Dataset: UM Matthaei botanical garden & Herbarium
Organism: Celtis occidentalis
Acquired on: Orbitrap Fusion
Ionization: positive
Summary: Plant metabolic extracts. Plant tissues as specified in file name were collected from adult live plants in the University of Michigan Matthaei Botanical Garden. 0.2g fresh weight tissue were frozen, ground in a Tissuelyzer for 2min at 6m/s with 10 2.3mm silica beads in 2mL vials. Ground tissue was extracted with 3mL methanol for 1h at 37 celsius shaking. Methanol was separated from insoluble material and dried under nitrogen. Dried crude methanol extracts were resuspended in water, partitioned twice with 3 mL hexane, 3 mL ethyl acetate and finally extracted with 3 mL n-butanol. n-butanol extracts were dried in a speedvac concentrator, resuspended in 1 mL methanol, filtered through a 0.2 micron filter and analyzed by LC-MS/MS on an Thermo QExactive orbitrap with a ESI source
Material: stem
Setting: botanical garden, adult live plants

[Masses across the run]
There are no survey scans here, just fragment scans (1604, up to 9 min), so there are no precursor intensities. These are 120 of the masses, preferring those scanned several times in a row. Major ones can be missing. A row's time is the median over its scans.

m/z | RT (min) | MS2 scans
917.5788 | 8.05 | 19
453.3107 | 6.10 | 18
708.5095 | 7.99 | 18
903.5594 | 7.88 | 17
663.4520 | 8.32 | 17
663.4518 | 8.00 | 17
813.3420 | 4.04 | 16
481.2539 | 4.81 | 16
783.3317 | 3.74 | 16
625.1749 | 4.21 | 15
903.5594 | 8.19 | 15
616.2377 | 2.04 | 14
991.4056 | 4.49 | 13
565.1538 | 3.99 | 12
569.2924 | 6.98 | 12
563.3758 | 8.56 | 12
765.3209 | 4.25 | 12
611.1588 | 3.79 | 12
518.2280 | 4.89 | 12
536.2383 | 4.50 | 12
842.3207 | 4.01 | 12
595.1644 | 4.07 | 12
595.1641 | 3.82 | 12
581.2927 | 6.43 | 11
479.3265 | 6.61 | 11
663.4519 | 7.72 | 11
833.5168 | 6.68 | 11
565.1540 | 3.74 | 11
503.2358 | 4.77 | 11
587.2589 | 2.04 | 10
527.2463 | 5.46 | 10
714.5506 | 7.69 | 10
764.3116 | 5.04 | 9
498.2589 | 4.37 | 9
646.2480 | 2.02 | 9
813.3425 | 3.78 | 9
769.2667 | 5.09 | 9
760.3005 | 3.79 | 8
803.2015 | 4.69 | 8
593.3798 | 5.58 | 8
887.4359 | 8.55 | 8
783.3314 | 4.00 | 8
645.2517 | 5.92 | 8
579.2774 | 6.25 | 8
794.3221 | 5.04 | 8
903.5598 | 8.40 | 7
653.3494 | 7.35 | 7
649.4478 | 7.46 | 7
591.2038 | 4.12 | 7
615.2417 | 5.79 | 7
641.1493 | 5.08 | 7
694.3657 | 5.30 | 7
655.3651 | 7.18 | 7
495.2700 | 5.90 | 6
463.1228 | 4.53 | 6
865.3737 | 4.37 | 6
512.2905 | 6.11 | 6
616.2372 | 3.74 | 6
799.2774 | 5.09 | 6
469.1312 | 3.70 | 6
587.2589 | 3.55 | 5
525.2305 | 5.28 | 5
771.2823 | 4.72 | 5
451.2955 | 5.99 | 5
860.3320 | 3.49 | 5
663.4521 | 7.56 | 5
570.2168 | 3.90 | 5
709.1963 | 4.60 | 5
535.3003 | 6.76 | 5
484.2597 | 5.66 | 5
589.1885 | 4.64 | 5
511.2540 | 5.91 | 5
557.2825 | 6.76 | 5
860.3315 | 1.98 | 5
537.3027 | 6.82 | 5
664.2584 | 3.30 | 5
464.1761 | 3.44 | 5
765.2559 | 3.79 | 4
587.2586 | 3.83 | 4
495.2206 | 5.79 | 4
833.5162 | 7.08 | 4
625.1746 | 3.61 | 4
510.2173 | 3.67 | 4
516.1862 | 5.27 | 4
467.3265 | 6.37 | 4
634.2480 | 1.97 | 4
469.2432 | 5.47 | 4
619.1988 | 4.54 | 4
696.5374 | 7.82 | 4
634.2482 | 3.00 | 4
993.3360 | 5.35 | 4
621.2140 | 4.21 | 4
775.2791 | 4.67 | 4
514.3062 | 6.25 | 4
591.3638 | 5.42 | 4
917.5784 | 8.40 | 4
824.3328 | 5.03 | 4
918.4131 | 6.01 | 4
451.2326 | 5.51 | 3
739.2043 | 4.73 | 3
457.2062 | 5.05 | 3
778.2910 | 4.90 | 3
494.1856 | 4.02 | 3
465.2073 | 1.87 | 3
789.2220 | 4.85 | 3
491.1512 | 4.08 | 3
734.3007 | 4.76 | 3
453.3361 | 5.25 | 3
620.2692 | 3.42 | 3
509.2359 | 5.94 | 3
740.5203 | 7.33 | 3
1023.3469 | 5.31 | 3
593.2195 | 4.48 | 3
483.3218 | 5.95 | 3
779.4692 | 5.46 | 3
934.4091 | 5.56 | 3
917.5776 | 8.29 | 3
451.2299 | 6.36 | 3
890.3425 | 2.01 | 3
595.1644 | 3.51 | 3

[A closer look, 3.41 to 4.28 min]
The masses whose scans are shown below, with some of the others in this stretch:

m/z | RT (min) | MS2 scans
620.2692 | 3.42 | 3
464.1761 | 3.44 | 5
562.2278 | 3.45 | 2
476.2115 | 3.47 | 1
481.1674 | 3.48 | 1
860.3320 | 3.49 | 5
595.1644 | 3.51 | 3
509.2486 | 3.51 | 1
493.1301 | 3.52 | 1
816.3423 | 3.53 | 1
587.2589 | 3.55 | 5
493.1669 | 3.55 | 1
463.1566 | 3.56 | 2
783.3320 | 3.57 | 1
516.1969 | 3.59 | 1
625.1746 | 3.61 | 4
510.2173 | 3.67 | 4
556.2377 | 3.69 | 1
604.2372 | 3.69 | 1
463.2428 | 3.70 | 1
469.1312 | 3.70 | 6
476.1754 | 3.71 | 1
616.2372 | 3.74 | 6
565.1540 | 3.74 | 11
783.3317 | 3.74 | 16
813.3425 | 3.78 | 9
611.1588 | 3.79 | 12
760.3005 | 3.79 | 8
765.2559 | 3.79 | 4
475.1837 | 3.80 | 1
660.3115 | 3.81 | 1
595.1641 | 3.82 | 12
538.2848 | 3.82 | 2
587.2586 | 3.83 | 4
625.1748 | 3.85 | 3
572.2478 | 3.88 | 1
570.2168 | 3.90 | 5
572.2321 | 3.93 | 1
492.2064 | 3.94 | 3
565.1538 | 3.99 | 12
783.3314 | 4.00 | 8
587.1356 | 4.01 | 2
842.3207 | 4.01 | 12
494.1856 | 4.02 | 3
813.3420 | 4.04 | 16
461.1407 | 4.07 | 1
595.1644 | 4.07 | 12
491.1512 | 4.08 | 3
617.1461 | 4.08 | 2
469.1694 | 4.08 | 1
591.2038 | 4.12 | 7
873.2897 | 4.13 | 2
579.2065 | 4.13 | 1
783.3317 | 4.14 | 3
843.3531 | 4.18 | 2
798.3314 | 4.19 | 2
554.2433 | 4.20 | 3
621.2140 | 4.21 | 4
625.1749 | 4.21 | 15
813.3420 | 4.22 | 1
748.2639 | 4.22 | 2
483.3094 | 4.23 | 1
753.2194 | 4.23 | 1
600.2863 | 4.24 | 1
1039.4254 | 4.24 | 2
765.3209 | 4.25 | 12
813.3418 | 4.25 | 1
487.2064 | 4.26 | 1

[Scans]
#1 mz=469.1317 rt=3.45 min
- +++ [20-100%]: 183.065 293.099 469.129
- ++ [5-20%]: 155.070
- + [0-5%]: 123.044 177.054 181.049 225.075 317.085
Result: Best ion formula, uncertain: C19H26NaO12+. Confidence 0.85.
Fragment ions: 469.129 C19H26NaO12+ (precursor); 317.085 C11H18NaO9+ (loss of C8H8O3); 293.099 C13H18NaO6+ (loss of C6H8O6); 225.075 C11H13O5+; 183.065 C9H11O4+; 155.070 C8H11O3+
Possible structures for C19H26O12 [M+Na]+ (probability): O=C(O)C1OC(OC2C(O)C(CO)OC(OCc3ccccc3)C2O)C(O)C(O)C1O, p=0.12; something else, p=0.88

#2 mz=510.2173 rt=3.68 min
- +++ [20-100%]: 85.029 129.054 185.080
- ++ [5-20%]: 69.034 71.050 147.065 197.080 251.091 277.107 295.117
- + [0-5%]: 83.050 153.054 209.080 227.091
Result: [M+NH4]+ of C21H32O13; a weak lead is COc1cc(OC2OC(CO)C(O)C(O)C2OC2OC(C)C(O)C(O)C2O)cc(OC)c1OC or something close to it. Confidence 0.52.
Fragment ions: 277.107 C15H17O5+; 251.091 C13H15O5+; 227.091 C11H15O5+; 197.080 C10H13O4+; 185.080 C9H13O4+; 147.065 C6H11O4+; 129.054 C6H9O3+; 85.029 C4H5O2+; 71.050 C4H7O+; 69.034 C4H5O+

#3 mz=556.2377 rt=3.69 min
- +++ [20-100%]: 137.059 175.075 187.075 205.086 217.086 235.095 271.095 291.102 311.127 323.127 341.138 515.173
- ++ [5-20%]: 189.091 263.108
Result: Ion formula C26H38NO12+; adduct and structure open.

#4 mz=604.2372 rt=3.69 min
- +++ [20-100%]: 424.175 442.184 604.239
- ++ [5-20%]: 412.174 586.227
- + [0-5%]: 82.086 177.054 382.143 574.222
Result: Best ion formula, uncertain: C30H38NO12+. Confidence 0.85.
Fragment ions: 604.239 C30H38NO12+ (precursor); 586.227 C30H36NO11+ (loss of H2O); 424.175 C24H26NO6+ (loss of C6H12O6); 412.174 C20H28O9+•

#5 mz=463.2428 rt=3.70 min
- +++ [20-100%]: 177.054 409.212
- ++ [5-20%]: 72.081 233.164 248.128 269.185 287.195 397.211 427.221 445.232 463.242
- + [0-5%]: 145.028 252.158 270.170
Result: Best ion formula, uncertain: C24H35N2O7+. Confidence 0.89.
Fragment ions: 463.242 C24H35N2O7+ (precursor); 445.232 C24H33N2O6+ (loss of H2O); 427.221 C24H31N2O5+ (loss of 2 H2O); 409.212 C24H29N2O4+ (loss of 3 H2O); 397.211 C23H29N2O4+; 287.195 C14H27N2O4+ (loss of C10H8O3); 269.185 C14H25N2O3+ (loss of C10H10O4); 252.158 C14H22NO3+; 248.128 C14H18NO3+; 233.164 C14H21N2O+; 177.054 C10H9O3+; 145.028 C9H5O2+; 72.081 C4H10N+

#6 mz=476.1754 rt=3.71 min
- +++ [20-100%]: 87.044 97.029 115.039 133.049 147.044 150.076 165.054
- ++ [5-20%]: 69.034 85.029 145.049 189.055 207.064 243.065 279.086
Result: Ion formula C20H30NO12+; adduct and structure open. Confidence 1.00.
Fragment ions: 279.086 C14H15O6+ (loss of C6H15NO6); 243.065 C14H11O4+; 189.055 C11H9O3+; 165.054 C9H9O3+; 150.076 C5H12NO4+; 147.044 C9H7O2+; 145.049 C6H9O4+; 133.049 C5H9O4+; 115.039 C5H7O3+; 97.029 C5H5O2+; 87.044 C4H7O2+; 85.029 C4H5O2+; 69.034 C4H5O+

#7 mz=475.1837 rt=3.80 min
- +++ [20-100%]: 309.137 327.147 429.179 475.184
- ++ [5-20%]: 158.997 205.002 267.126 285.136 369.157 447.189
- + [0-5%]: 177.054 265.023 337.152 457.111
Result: Best ion formula, uncertain: C25H28N2NaO6+. Another ion of the same compound would help confirm this. Confidence 0.77.
Fragment ions: 475.184 C25H28N2NaO6+ (precursor); 447.189 C24H28N2NaO5+ (loss of CO); 429.179 C24H26N2NaO4+ (loss of CH2O2); 369.157 C22H22N2NaO2+ (loss of C3H6O4); 337.152 C18H22N2NaO3+ (loss of C7H6O3); 327.147 C20H20N2NaO+ (loss of C5H8O5); 309.137 C20H18N2Na+ (loss of C5H10O6); 285.136 C18H18N2Na+ (loss of C7H10O6)

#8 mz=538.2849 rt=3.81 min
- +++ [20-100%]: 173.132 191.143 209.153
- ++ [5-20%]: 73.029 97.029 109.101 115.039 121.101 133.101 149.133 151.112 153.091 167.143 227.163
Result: Likely formula C24H40O12 ([M+NH4]+, ion C24H44NO12+). Confidence 0.99.
Fragment ions: 227.163 C13H23O3+; 209.153 C13H21O2+; 191.143 C13H19O+; 173.132 C13H17+; 167.143 C11H19O+; 153.091 C9H13O2+; 151.112 C10H15O+; 149.133 C11H17+; 133.101 C10H13+; 121.101 C9H13+; 115.039 C5H7O3+; 109.101 C8H13+; 97.029 C5H5O2+; 73.029 C3H5O2+

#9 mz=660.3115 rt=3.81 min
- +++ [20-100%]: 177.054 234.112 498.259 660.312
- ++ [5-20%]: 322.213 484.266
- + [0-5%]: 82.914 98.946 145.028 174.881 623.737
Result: Likely formula C33H45N3O11 ([M+H]+, ion C33H46N3O11+). Confidence 0.99. Class: Organooxygen compounds.
Fragment ions: 660.312 C33H46N3O11+ (precursor); 498.259 C27H36N3O6+ (loss of C6H10O5); 484.266 C23H38N3O8+ (loss of C10H8O3); 322.213 C17H28N3O3+; 234.112 C13H16NO3+; 177.054 C10H9O3+; 145.028 C9H5O2+
Possible structures for C33H45N3O11 [M+H]+ (probability): COc1cc(C=CC(=O)NCCCNCCCCNC(=O)C=Cc2ccc(OC3OC(CO)C(O)C(O)C3O)c(OC)c2)ccc1O (in silico), p=0.09; COc1cc(C=CC(=O)NCCCCNCCCNC(=O)C=Cc2ccc(OC3OC(CO)C(O)C(O)C3O)c(OC)c2)ccc1O (in silico), p=0.07; something else, p=0.84

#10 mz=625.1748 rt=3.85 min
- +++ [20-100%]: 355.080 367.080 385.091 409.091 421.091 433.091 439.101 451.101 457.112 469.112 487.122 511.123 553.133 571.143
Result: Ion formula C28H33O16+; adduct and structure open. Confidence 1.00.
Fragment ions: 571.143 C28H27O13+ (loss of 3 H2O); 553.133 C28H25O12+; 511.123 C26H23O11+; 487.122 C24H23O11+ (loss of C4H10O5); 457.112 C23H21O10+ (loss of C5H12O6); 385.091 C20H17O8+; 367.080 C20H15O7+; 355.080 C19H15O7+

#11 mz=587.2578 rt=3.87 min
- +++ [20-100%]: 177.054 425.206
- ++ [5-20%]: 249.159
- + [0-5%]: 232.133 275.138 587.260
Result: Likely formula C30H38N2O10 ([M+H]+, ion C30H39N2O10+). Confidence 0.95.
Fragment ions: 587.260 C30H39N2O10+ (precursor); 425.206 C24H29N2O5+ (loss of C6H10O5); 249.159 C14H21N2O2+; 177.054 C10H9O3+

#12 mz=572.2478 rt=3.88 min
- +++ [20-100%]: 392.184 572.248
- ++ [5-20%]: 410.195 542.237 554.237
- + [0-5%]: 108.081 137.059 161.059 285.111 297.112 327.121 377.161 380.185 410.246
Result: Likely formula C30H37NO10 ([M+H]+, ion C30H38NO10+). Confidence 0.88.
Fragment ions: 572.248 C30H38NO10+ (precursor); 554.237 C30H36NO9+ (loss of H2O); 542.237 C29H36NO9+ (loss of CH2O); 410.195 C24H28NO5+ (loss of C6H10O5); 392.184 C24H26NO4+ (loss of C6H12O6); 380.185 C23H26NO4+ (loss of C7H12O6); 377.161 C20H25O7+ (loss of C10H13NO3); 327.121 C19H19O5+; 137.059 C8H9O2+

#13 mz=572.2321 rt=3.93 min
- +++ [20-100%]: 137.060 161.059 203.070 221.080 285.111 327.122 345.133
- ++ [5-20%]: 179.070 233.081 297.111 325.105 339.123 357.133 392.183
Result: Likely formula C26H34O13 ([M+NH4]+, ion C26H38NO13+). Confidence 1.00.
Fragment ions: 345.133 C19H21O6+; 297.111 C18H17O4+; 285.111 C17H17O4+; 233.081 C13H13O4+; 221.080 C12H13O4+; 203.070 C12H11O3+; 179.070 C10H11O3+; 161.059 C10H9O2+; 137.060 C8H9O2+

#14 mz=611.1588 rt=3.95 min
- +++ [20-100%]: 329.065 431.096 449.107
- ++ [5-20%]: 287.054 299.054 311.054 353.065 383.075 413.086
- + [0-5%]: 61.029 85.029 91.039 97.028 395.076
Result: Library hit: O=c1cc(-c2ccc(O)c(O)c2)oc2c(C3OC(CO)C(O)C(O)C3OC3OC(CO)C(O)C(O)C3O)c(O)cc(O)c12; C27H30O16; [M+H]+. Regioisomers cannot be ruled out by MS2.
Fragment ions: 449.107 C21H21O11+ (loss of C6H10O5); 431.096 C21H19O10+ (loss of C6H12O6); 413.086 C21H17O9+ (loss of C6H14O7); 383.075 C20H15O8+; 353.065 C19H13O7+; 329.065 C17H13O7+; 311.054 C17H11O6+; 299.054 C16H11O6+; 287.054 C15H11O6+; 97.028 C5H5O2+; 91.039 C3H7O3+; 85.029 C4H5O2+; 61.029 C2H5O2+

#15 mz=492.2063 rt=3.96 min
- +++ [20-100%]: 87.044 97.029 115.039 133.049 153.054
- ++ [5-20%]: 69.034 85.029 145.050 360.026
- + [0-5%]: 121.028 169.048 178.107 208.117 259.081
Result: Likely formula C21H30O12 ([M+NH4]+, ion C21H34NO12+). Confidence 0.99.
Fragment ions: 208.117 C8H18NO5+; 153.054 C8H9O3+; 145.050 C6H9O4+; 133.049 C5H9O4+; 121.028 C7H5O2+; 115.039 C5H7O3+; 97.029 C5H5O2+; 87.044 C4H7O2+; 85.029 C4H5O2+; 69.034 C4H5O+

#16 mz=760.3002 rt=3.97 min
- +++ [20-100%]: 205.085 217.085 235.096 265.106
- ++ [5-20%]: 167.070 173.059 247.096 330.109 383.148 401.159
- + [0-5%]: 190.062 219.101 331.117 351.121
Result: C34H46O18, seen as [M+NH4]+. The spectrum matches Eleutheroside E, COc1cc(C2OCC3C(c4cc(OC)c(OC5OC(CO)C(O)C(O)C5O)c(OC)c4)OCC23)cc(OC)c1OC1OC(CO)C(O)C(O)C1O (MSI level 2). Stereochemistry is not determined. Compound class: Lignans, neolignans and related compounds > Lignan glycosides.
Fragment ions: 401.159 C22H25O7+; 383.148 C22H23O6+; 351.121 C21H19O5+; 331.117 C18H19O6+; 265.106 C14H17O5+; 247.096 C14H15O4+; 235.096 C13H15O4+; 219.101 C13H15O3+; 217.085 C13H13O3+; 205.085 C12H13O3+; 173.059 C11H9O2+; 167.070 C9H11O3+

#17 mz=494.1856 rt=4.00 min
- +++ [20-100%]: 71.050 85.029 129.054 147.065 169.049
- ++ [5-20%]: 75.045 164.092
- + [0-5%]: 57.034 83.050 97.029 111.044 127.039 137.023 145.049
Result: [M+NH4]+ of C20H28O13; a weak lead is COc1cc(C(=O)O)ccc1OC1OC(CO)C(O)C(O)C1OC1OC(C)C(O)C(O)C1O or something close to it. Confidence 0.52. Class: Tannins.
Fragment ions: 169.049 C8H9O4+; 164.092 C6H14NO4+; 147.065 C6H11O4+; 129.054 C6H9O3+; 111.044 C6H7O2+; 85.029 C4H5O2+; 83.050 C5H7O+; 75.045 C3H7O2+; 71.050 C4H7O+; 57.034 C3H5O+

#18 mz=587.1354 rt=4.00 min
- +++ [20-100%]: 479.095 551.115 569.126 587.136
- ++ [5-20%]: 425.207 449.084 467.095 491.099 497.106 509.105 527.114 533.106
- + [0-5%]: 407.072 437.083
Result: Formula C26H28O14, ion [M+Na]+. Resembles Schaftoside (O=c1cc(-c2ccc(O)cc2)oc2c(C3OCC(O)C(O)C3O)c(O)c(C3OC(CO)C(O)C(O)C3O)c(O)c12) but not peak for peak; possibly an isomer. Could also be Isoschaftoside (O=c1cc(-c2ccc(O)cc2)oc2c(C3OC(CO)C(O)C(O)C3O)c(O)c(C3OCC(O)C(O)C3O)c(O)c12). (Flavonoids).
Fragment ions: 587.136 C26H28NaO14+ (precursor); 569.126 C26H26NaO13+ (loss of H2O); 527.114 C24H24NaO12+ (loss of C2H4O2); 509.105 C24H22NaO11+ (loss of C2H6O3); 497.106 C23H22NaO11+ (loss of C3H6O3); 491.099 C26H19O10+; 479.095 C23H20NaO10+ (loss of C3H8O4); 467.095 C22H20NaO10+ (loss of C4H8O4); 449.084 C22H18NaO9+ (loss of C4H10O5); 437.083 C21H18NaO9+ (loss of C5H10O5); 407.072 C20H16NaO8+ (loss of C6H12O6)

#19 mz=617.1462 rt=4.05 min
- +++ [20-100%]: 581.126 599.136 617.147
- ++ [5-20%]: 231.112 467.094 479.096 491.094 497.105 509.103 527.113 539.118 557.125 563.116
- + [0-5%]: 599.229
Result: Likely Vicenin 2, O=c1cc(-c2ccc(O)cc2)oc2c(C3OC(CO)C(O)C(O)C3O)c(O)c(C3OC(CO)C(O)C(O)C3O)c(O)c12 (C27H30O15, [M+Na]+). Confidence 0.81. Class: Flavonoids.
Fragment ions: 617.147 C27H30NaO15+ (precursor); 599.136 C27H28NaO14+ (loss of H2O); 557.125 C25H26NaO13+ (loss of C2H4O2); 497.105 C23H22NaO11+ (loss of C4H8O4); 467.094 C22H20NaO10+ (loss of C5H10O5)
Possible structures for C27H30O15 [M+Na]+ (probability): Vicenin 2, O=c1cc(-c2ccc(O)cc2)oc2c(C3OC(CO)C(O)C(O)C3O)c(O)c(C3OC(CO)C(O)C(O)C3O)c(O)c12, p=0.81; O=c1c(-c2ccc(O)cc2)coc2c(C3OC(CO)C(O)C(O)C3O)c(O)c(C3OC(CO)C(O)C(O)C3O)c(O)c12, p=0.04; something else, p=0.15

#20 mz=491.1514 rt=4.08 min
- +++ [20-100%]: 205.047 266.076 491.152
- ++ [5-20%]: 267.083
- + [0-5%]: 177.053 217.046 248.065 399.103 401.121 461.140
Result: Likely formula C22H28O11 ([M+Na]+, ion C22H28NaO11+). Confidence 0.98.
Fragment ions: 491.152 C22H28NaO11+ (precursor); 267.083 C11H16NaO6+; 266.076 C11H15NaO6+•; 205.047 C9H10NaO4+
Possible structures for C22H28O11 [M+Na]+ (probability): COc1cc(C(=O)C(CO)Oc2c(OC)cc(C(O)C(O)CO)cc2OC)cc(OC)c1O (in silico), p=0.19; something else, p=0.81

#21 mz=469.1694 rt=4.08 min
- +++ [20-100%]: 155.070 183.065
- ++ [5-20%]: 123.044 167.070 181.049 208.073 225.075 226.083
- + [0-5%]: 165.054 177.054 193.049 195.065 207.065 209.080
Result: Appears at about the same time as scan 20, and the two masses fit one molecule, C22H28O11, as [M+Na]+ there and [M+H]+ here. That would make the ion C22H29O11+.
Fragment ions: 225.075 C11H13O5+; 209.080 C11H13O4+; 195.065 C10H11O4+; 193.049 C10H9O4+; 183.065 C9H11O4+; 181.049 C9H9O4+; 177.054 C10H9O3+; 167.070 C9H11O3+; 155.070 C8H11O3+; 123.044 C7H7O2+

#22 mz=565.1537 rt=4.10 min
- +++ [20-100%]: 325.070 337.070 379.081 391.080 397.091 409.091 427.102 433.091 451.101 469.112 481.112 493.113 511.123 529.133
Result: Comes out with scan 18, and together they fit one molecule, C26H28O14, as [M+Na]+ there and [M+H]+ here. That would make the ion C26H29O14+.
Fragment ions: 529.133 C26H25O12+ (loss of 2 H2O); 511.123 C26H23O11+ (loss of 3 H2O); 493.113 C26H21O10+; 481.112 C25H21O10+; 469.112 C24H21O10+; 451.101 C24H19O9+; 433.091 C24H17O8+; 427.102 C22H19O9+ (loss of C4H10O5); 397.091 C21H17O8+ (loss of C5H12O6); 337.070 C19H13O6+; 325.070 C18H13O6+

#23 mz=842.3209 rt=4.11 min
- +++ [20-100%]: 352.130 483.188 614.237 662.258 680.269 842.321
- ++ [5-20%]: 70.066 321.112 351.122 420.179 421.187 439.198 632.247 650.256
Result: Mass differences fit C6H10O5 to 680.269, C6H12O6 to 662.258. Small ions: 70.066 C4H8N+. No formula scored well. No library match.

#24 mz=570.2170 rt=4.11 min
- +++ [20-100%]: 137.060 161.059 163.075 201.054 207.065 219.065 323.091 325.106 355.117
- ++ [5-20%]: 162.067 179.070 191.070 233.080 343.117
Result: Likely formula C26H32O13 ([M+NH4]+, ion C26H36NO13+). Confidence 0.99.
Fragment ions: 343.117 C19H19O6+; 233.080 C13H13O4+; 219.065 C12H11O4+; 207.065 C11H11O4+; 201.054 C12H9O3+; 191.070 C11H11O3+; 179.070 C10H11O3+; 163.075 C10H11O2+; 162.067 C10H10O2+•; 161.059 C10H9O2+; 137.060 C8H9O2+

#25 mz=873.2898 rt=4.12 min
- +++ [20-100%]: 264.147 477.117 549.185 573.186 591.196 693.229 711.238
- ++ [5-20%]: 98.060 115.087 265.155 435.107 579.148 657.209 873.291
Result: Mass differences fit C6H10O5 to 711.238, C6H12O6 to 693.229, C12H20O10 to 549.185. Small ions: 115.087 C5H11N2O+, 98.060 C5H8NO+. No formula scored well. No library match.

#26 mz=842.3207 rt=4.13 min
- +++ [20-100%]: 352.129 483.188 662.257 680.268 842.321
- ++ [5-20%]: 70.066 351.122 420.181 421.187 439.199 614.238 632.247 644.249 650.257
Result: Mass differences fit C6H10O5 to 680.268, C6H12O6 to 662.257. Small ions: 70.066 C4H8N+. No formula scored well. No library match.

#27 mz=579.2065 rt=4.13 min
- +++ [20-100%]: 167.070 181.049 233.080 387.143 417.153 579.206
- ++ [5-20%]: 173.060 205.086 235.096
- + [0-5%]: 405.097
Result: Ion formula C28H35O13+; adduct and structure open. Confidence 1.00.
Fragment ions: 579.206 C28H35O13+ (precursor); 417.153 C22H25O8+ (loss of C6H10O5); 387.143 C21H23O7+ (loss of C7H12O6); 235.096 C13H15O4+; 233.080 C13H13O4+; 205.086 C12H13O3+; 181.049 C9H9O4+; 173.060 C11H9O2+; 167.070 C9H11O3+

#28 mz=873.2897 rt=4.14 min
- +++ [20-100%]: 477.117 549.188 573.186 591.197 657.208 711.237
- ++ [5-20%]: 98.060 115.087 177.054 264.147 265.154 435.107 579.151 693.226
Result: Mass differences fit C6H10O5 to 711.237, C6H12O6 to 693.226. Small ions: 115.087 C5H11N2O+, 98.060 C5H8NO+. No formula scored well. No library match.

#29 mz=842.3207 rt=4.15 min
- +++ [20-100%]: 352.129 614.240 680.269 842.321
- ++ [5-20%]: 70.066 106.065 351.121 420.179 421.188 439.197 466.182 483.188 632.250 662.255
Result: Mass differences fit C6H10O5 to 680.269, C6H12O6 to 662.255. Small ions: 106.065 C7H8N+, 70.066 C4H8N+. No formula scored well. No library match.

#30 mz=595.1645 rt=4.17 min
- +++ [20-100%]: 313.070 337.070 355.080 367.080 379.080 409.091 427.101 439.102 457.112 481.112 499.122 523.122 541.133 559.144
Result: Appears at about the same time as scan 19, and the two masses fit one molecule, C27H30O15, as [M+Na]+ there and [M+H]+ here. That would make the ion C27H31O15+.
Fragment ions: 559.144 C27H27O13+ (loss of 2 H2O); 541.133 C27H25O12+ (loss of 3 H2O); 523.122 C27H23O11+; 499.122 C25H23O11+; 481.112 C25H21O10+; 457.112 C23H21O10+ (loss of C4H10O5); 427.101 C22H19O9+ (loss of C5H12O6); 367.080 C20H15O7+; 355.080 C19H15O7+; 337.070 C19H13O6+; 313.070 C17H13O6+

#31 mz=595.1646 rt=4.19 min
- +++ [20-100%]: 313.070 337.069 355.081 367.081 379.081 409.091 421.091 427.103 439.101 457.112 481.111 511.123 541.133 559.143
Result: Elutes with scan 19, and together they fit one molecule, C27H30O15, as [M+Na]+ there and [M+H]+ here. The ion is then C27H31O15+.
Fragment ions: 559.143 C27H27O13+ (loss of 2 H2O); 541.133 C27H25O12+ (loss of 3 H2O); 511.123 C26H23O11+; 481.111 C25H21O10+; 457.112 C23H21O10+ (loss of C4H10O5); 427.103 C22H19O9+ (loss of C5H12O6); 367.081 C20H15O7+; 355.081 C19H15O7+; 337.069 C19H13O6+; 313.070 C17H13O6+

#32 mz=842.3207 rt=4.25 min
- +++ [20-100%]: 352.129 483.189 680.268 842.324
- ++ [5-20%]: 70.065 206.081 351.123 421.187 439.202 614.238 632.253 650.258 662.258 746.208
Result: Mass differences fit C6H10O5 to 680.268, C6H12O6 to 662.258. Small ions: 70.065 C4H8N+. No formula scored well. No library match.

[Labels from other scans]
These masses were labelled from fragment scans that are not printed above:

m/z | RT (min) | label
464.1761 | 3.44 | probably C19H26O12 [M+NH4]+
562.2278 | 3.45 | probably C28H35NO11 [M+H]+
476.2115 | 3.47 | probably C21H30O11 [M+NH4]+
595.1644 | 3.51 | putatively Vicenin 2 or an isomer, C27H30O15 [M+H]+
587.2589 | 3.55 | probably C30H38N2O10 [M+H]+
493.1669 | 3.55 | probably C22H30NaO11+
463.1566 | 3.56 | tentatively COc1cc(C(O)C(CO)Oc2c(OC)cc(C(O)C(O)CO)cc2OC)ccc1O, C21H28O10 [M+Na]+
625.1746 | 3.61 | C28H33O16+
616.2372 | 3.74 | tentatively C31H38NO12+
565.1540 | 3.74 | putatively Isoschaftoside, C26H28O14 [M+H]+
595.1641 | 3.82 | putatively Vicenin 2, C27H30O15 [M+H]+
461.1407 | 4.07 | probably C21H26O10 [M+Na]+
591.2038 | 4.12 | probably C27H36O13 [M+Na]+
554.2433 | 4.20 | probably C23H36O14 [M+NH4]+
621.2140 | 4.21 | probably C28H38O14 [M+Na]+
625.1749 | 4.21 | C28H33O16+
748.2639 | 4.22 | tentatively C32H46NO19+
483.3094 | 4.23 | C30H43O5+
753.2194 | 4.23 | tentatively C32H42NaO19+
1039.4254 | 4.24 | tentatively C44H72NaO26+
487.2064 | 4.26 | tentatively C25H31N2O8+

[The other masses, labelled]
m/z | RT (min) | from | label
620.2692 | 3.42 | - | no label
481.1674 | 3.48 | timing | probably [M+Na]+ of the molecule that gives 476.2115 (C21H30O11)
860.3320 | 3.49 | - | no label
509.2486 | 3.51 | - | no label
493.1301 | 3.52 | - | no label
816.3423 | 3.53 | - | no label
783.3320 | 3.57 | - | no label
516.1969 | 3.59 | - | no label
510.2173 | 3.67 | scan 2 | tentatively COc1cc(OC2OC(CO)C(O)C(O)C2OC2OC(C)C(O)C(O)C2O)cc(OC)c1OC or an isomer, C21H32O13 [M+NH4]+
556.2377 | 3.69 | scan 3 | probably C26H38NO12+
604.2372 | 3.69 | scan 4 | tentatively C30H38NO12+
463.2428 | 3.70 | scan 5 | tentatively C24H35N2O7+
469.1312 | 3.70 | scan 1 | tentatively C19H26NaO12+
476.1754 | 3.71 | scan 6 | C20H30NO12+
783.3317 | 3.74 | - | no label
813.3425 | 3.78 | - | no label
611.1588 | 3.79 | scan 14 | putatively O=c1cc(-c2ccc(O)c(O)c2)oc2c(C3OC(CO)C(O)C(O)C3OC3OC(CO)C(O)C(O)C3O)c(O)cc(O)c12 or an isomer, C27H30O16 [M+H]+
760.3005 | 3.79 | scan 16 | putatively Eleutheroside E or an isomer, C34H46O18 [M+NH4]+
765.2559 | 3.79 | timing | probably [M+Na]+ of the molecule that gives 760.3005 (putatively Eleutheroside E or an isomer)
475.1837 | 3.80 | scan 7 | tentatively C25H28N2NaO6+
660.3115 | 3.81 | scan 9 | probably C33H45N3O11 [M+H]+
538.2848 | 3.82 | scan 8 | probably C24H40O12 [M+NH4]+
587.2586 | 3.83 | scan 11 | probably C30H38N2O10 [M+H]+
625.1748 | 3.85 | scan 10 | C28H33O16+
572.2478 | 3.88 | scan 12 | probably C30H37NO10 [M+H]+
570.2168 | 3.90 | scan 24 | probably C26H32O13 [M+NH4]+
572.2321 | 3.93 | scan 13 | probably C26H34O13 [M+NH4]+
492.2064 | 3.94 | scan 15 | probably C21H30O12 [M+NH4]+
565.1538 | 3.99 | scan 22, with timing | probably [M+H]+ of the molecule that gives 587.1356 (tentatively Schaftoside or an isomer)
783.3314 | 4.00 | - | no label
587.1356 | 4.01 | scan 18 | tentatively Schaftoside or an isomer, C26H28O14 [M+Na]+
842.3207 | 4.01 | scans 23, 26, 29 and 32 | no label
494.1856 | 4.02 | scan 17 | tentatively COc1cc(C(=O)O)ccc1OC1OC(CO)C(O)C(O)C1OC1OC(C)C(O)C(O)C1O or an isomer, C20H28O13 [M+NH4]+
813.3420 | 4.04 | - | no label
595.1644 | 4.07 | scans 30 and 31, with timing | probably [M+H]+ of the molecule that gives 617.1461 (likely Vicenin 2)
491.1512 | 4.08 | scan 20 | probably C22H28O11 [M+Na]+
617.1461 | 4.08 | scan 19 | likely Vicenin 2, C27H30O15 [M+Na]+
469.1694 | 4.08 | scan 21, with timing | probably [M+H]+ of the molecule that gives 491.1512 (C22H28O11)
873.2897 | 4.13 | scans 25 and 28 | no label
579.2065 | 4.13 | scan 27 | C28H35O13+
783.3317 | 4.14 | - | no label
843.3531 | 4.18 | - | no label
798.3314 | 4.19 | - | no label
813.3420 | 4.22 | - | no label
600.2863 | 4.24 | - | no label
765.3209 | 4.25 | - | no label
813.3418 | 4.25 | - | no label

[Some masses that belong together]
- At 3.47 min, 2 masses probably come from one molecule, C21H30O11: 476.2115 [M+NH4]+ and 481.1674 [M+Na]+.
- At 3.79 min, 2 masses probably come from one molecule, putatively Eleutheroside E or an isomer (C34H46O18): 760.3005 [M+NH4]+ and 765.2559 [M+Na]+.
- At 4.01 min, 2 masses probably come from one molecule, tentatively Schaftoside or an isomer (C26H28O14): 587.1356 [M+Na]+ and 565.1538 [M+H]+.
- At 4.08 min, 2 masses probably come from one molecule, C22H28O11: 491.1512 [M+Na]+ and 469.1694 [M+H]+.
- At 4.08 min, 2 masses probably come from one molecule, likely Vicenin 2 (C27H30O15): 617.1461 [M+Na]+ and 595.1644 [M+H]+.